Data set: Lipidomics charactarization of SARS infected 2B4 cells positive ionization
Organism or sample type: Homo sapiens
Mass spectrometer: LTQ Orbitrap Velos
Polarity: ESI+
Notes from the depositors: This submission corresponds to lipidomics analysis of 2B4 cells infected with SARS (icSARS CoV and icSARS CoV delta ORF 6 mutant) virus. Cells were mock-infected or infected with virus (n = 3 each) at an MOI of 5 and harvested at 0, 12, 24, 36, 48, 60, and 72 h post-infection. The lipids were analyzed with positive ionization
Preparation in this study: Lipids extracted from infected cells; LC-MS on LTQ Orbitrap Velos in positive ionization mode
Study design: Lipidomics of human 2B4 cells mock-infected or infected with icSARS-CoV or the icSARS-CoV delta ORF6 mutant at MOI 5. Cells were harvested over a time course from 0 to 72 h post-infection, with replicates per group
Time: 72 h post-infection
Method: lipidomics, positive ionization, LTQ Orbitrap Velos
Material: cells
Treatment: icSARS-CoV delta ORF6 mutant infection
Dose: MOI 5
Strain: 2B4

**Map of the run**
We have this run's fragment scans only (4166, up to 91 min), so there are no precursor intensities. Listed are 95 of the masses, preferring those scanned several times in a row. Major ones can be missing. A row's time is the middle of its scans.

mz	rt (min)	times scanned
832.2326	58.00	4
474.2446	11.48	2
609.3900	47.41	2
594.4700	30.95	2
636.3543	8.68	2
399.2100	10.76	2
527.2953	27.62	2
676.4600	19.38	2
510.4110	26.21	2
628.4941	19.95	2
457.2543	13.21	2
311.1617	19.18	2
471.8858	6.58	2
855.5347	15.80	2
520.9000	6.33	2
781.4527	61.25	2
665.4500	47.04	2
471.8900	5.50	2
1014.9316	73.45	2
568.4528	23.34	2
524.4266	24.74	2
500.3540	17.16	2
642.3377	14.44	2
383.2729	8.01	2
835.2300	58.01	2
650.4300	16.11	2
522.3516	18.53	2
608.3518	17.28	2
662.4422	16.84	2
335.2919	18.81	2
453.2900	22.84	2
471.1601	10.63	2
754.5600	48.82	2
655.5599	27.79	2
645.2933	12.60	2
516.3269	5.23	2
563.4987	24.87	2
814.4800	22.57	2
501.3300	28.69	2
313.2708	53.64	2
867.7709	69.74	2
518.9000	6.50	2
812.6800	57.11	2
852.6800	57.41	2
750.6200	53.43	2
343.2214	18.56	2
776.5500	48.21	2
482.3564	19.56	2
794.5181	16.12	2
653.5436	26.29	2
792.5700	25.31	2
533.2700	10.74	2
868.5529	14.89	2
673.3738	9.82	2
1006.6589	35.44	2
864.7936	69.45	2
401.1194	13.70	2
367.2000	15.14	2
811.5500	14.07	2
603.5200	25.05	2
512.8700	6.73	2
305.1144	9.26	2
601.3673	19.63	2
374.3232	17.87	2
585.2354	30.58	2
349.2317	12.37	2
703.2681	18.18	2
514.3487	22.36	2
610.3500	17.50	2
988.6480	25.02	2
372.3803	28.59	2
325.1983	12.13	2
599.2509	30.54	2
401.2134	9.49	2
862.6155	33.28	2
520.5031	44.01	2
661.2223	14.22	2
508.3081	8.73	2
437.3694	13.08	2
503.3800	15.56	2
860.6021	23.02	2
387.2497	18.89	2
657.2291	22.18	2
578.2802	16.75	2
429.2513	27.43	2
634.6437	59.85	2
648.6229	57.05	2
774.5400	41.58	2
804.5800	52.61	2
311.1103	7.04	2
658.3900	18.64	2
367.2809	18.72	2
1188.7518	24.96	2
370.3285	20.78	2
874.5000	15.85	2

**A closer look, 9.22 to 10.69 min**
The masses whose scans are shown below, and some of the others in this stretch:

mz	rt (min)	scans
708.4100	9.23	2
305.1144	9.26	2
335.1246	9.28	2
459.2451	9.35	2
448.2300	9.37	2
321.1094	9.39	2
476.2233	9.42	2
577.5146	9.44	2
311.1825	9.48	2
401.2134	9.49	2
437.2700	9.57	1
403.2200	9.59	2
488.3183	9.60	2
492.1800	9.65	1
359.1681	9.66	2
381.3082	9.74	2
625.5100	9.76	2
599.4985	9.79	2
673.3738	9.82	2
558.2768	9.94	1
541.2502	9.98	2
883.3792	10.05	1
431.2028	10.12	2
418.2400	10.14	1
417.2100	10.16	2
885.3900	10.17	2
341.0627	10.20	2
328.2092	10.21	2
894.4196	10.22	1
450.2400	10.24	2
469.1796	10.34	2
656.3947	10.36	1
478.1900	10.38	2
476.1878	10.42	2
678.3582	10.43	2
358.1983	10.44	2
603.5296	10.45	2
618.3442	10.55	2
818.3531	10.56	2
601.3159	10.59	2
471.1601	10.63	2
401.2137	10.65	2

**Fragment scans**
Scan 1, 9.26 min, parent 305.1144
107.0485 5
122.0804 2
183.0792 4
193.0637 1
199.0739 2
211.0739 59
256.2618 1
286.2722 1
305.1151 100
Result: Composition C20H17O3+; not identified further. Confidence 1.00.

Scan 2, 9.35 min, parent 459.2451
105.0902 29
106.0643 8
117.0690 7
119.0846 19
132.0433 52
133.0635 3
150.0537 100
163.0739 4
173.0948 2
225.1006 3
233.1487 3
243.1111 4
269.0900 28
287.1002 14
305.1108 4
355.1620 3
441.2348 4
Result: Assigned ions: 269.0900 C15H13N2O3+, 150.0537 C8H8NO2+, 132.0433 C8H6NO+, 105.0902 C5H13O2+. Ion C25H35N2O6+, likely [M+H]+ of C25H34N2O6; structure open. Confidence 0.97. Class: Benzene and substituted derivatives.
Ranked candidates for C25H34N2O6 [M+H]+: CC(C)(CO)COC(=O)Nc1ccc(Cc2ccc(NC(=O)OCC(C)(C)CO)cc2)cc1 (in silico), p=0.09; O=C(Nc1ccc(Cc2ccc(NC(=O)OCCCCCO)cc2)cc1)OCCCCCO (in silico), p=0.03; other, p=0.88

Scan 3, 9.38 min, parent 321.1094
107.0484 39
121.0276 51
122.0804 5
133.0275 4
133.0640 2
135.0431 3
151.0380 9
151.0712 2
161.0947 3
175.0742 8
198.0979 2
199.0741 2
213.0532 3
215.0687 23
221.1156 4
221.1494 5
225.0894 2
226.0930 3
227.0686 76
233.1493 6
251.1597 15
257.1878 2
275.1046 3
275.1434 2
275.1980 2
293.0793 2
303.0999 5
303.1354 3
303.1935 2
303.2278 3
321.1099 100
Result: Assigned ions: 227.0686 C14H11O3+, 121.0276 C7H5O2+. Composition C20H17O4+; not identified further. Confidence 0.95.

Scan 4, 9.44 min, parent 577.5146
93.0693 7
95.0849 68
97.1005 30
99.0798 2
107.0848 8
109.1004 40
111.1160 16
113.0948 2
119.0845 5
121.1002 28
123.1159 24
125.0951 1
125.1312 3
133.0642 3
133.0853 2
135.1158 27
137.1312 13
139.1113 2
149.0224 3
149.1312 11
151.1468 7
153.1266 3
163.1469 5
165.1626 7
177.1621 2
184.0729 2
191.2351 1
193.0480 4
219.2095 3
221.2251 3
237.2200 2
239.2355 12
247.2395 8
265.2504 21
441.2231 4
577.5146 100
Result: Composition C37H69O4+; not identified further. Confidence 1.00. Class: Glycerolipids.

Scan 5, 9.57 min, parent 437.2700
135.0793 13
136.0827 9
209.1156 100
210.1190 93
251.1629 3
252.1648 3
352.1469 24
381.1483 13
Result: Composition C24H38NO6+; not identified further. The selected precursor is its M+1 isotope peak.

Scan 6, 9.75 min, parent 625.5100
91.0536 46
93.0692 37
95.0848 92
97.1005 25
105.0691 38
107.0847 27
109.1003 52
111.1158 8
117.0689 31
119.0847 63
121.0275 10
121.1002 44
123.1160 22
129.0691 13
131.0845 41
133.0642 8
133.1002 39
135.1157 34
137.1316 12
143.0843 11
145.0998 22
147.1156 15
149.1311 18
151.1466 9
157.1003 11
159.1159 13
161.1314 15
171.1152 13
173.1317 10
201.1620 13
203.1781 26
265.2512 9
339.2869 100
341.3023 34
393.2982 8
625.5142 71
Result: Ion C41H69O4+, likely [M+H-H2O]+ of C41H70O5; structure open. Confidence 0.97. Class: Glycerolipids.

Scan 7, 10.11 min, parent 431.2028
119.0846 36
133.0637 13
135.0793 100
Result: Formula C24H30O7 ([M+H]+), rings plus double bonds: 10. No structure assigned.

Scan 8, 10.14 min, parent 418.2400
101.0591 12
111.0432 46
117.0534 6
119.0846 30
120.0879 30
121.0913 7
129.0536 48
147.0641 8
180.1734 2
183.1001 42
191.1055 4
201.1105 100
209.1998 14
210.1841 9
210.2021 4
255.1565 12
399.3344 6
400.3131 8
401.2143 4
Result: Likely magnesium adduct ion: MgC17H38N4O4S+. Confidence 0.56.

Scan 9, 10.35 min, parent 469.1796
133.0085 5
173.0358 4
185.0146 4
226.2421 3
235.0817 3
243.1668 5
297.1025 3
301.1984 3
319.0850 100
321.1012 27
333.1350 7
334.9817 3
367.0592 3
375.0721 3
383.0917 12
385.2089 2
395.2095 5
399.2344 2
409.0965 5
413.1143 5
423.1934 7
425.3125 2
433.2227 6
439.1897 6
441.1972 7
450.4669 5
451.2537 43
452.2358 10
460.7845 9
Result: Best ion formula, uncertain: C24H30NaO8+. A better scan would help confirm this. Much of the strong signal is not assigned to this ion.

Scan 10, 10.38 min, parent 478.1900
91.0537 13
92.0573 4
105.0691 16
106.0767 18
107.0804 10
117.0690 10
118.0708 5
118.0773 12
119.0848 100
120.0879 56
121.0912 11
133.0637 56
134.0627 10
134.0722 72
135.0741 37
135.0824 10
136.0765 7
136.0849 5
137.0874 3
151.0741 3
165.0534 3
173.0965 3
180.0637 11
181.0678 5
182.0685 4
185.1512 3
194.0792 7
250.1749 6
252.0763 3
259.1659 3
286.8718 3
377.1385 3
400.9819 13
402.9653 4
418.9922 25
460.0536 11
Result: Small ions: 119.0848 C9H11+, 117.0690 C9H9+, 107.0804 C3H11N2O2+, 105.0691 C8H9+, 91.0537 C7H7+. Formula: undetermined. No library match.

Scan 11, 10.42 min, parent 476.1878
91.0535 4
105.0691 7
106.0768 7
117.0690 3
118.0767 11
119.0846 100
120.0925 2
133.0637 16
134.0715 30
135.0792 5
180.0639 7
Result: Best ion formula, uncertain: C24H30NO9+. A better scan would help confirm this. Confidence 0.78.

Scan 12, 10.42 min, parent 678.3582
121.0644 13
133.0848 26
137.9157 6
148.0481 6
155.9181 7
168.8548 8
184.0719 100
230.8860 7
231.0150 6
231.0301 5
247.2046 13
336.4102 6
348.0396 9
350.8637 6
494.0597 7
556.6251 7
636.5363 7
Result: Small ions: 133.0848 C6H13O3+, 121.0644 C8H9O+. Commonly read as 133.0848 (polyethylene glycol unit), though other structures fit. Formula candidates: C39H52NO9+, score 0.24. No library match.

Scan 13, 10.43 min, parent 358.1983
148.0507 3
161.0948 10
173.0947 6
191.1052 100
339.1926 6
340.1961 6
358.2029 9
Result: Likely Bisphenol A diglycidyl ether, CC(C)(c1ccc(OCC2CO2)cc1)c1ccc(OCC2CO2)cc1 (C21H24O4, [M+NH4]+). Confidence 0.74. Class: Benzene and substituted derivatives.
Ranked candidates for C21H24O4 [M+NH4]+: Bisphenol A diglycidyl ether, CC(C)(c1ccc(OCC2CO2)cc1)c1ccc(OCC2CO2)cc1, p=0.74; other, p=0.26

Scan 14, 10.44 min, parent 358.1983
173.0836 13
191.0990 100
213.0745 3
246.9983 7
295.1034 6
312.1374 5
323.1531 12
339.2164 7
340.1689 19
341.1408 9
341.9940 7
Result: Composition C21H28NO4+; not identified further. A better scan would help confirm this. Much of the strong signal is not assigned to this ion.

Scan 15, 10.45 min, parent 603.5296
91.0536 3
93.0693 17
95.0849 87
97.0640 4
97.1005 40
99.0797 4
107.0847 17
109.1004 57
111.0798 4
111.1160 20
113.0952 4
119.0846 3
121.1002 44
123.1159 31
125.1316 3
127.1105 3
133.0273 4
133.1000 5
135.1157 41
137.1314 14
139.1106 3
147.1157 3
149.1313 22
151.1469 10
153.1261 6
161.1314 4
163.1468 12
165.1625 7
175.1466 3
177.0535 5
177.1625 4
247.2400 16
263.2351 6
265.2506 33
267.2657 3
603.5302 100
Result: Ion C39H71O4+, likely [M+H-H2O]+ of C39H72O5; structure open. Confidence 0.90. Class: Glycerolipids.

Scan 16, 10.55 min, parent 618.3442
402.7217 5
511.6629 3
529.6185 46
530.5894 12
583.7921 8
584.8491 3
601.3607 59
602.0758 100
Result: Composition C30H52NO12+; not identified further. A better scan would help confirm this. Much of the strong signal is not assigned to this ion.

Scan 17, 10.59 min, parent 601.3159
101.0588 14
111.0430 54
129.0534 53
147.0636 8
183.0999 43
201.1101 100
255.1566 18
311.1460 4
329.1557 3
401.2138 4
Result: Peaks explained: 201.1101 C10H17O4+, 183.0999 C10H15O3+, 129.0534 C6H9O3+, 111.0430 C6H7O2+. [M+H]+ of C30H48O12; probably (AA-BD)3 cyclic, O=C1CCCCC(=O)OCCCCOC(=O)CCCCC(=O)OCCCCOC(=O)CCCCC(=O)OCCCCO1 or a near isomer. Confidence 0.77. Class: Carboxylic acids and derivatives.
Ranked candidates for C30H48O12 [M+H]+: (AA-BD)3 cyclic, O=C1CCCCC(=O)OCCCCOC(=O)CCCCC(=O)OCCCCOC(=O)CCCCC(=O)OCCCCO1, p=0.40; other, p=0.60

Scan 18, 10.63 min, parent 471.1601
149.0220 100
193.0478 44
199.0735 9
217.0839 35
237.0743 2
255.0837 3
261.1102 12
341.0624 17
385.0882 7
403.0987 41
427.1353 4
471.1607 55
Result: Mass differences fit C5H8 to 403.0987. Best ion formula, uncertain: C25H27O9+. Another ion of the same compound would help confirm this. Confidence 0.67.

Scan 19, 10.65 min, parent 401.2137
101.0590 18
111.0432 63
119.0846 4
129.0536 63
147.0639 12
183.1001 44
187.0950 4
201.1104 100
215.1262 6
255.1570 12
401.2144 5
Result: Composition C20H33O8+; not identified further. Confidence 1.00. Class: Carboxylic acids and derivatives.

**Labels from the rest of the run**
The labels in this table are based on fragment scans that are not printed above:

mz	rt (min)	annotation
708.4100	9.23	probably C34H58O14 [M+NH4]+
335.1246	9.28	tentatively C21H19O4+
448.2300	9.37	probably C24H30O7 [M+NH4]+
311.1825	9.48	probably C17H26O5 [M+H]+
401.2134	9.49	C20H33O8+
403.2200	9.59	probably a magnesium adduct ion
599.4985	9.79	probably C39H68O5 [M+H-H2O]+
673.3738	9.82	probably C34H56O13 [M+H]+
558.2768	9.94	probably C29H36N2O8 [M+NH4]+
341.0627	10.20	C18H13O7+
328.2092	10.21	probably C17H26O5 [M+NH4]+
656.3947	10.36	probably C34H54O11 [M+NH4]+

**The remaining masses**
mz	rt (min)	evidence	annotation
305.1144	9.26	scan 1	C20H17O3+
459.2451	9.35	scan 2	probably C25H34N2O6 [M+H]+
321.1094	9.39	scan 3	C20H17O4+
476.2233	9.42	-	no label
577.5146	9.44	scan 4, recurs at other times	C37H69O4+ (perhaps background, or a peak's tail)
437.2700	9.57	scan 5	perhaps an isotope peak of C24H38NO6+
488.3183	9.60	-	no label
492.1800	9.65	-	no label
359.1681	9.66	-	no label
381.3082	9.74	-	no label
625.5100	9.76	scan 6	probably C41H70O5 [M+H-H2O]+
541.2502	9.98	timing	probably [M+H]+ of the molecule that gives 558.2768 (C29H36N2O8)
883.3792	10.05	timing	probably [2M+Na]+ of the molecule that gives 431.2028 (C24H30O7)
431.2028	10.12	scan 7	probably C24H30O7 [M+H]+
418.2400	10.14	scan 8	probably a magnesium adduct ion
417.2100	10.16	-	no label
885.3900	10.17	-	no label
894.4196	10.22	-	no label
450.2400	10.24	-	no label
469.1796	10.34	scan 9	tentatively C24H30NaO8+ (the spectrum may be mixed)
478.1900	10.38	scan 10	no label
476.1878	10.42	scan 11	tentatively C24H30NO9+
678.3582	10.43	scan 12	no label
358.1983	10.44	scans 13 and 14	likely Bisphenol A diglycidyl ether, C21H24O4 [M+NH4]+, usually a lab contaminant
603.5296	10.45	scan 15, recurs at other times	probably C39H72O5 [M+H-H2O]+ (perhaps background, or a peak's tail)
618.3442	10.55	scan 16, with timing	probably [M+NH4]+ of the molecule that gives 601.3159 (likely (AA-BD)3 cyclic or an isomer), usually a lab contaminant
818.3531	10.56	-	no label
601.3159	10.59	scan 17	likely (AA-BD)3 cyclic or an isomer, C30H48O12 [M+H]+, usually a lab contaminant
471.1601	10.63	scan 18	tentatively C25H27O9+
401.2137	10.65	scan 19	C20H33O8+

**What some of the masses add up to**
- At 9.94 min, 2 masses probably come from one molecule, C29H36N2O8: 558.2768 [M+NH4]+ and 541.2502 [M+H]+.
- At 10.12 min, 2 masses probably come from one molecule, C24H30O7: 431.2028 [M+H]+ and 883.3792 [2M+Na]+.
- At 10.59 min, 2 masses probably come from one molecule, likely (AA-BD)3 cyclic or an isomer (C30H48O12), usually a lab contaminant: 601.3159 [M+H]+ and 618.3442 [M+NH4]+.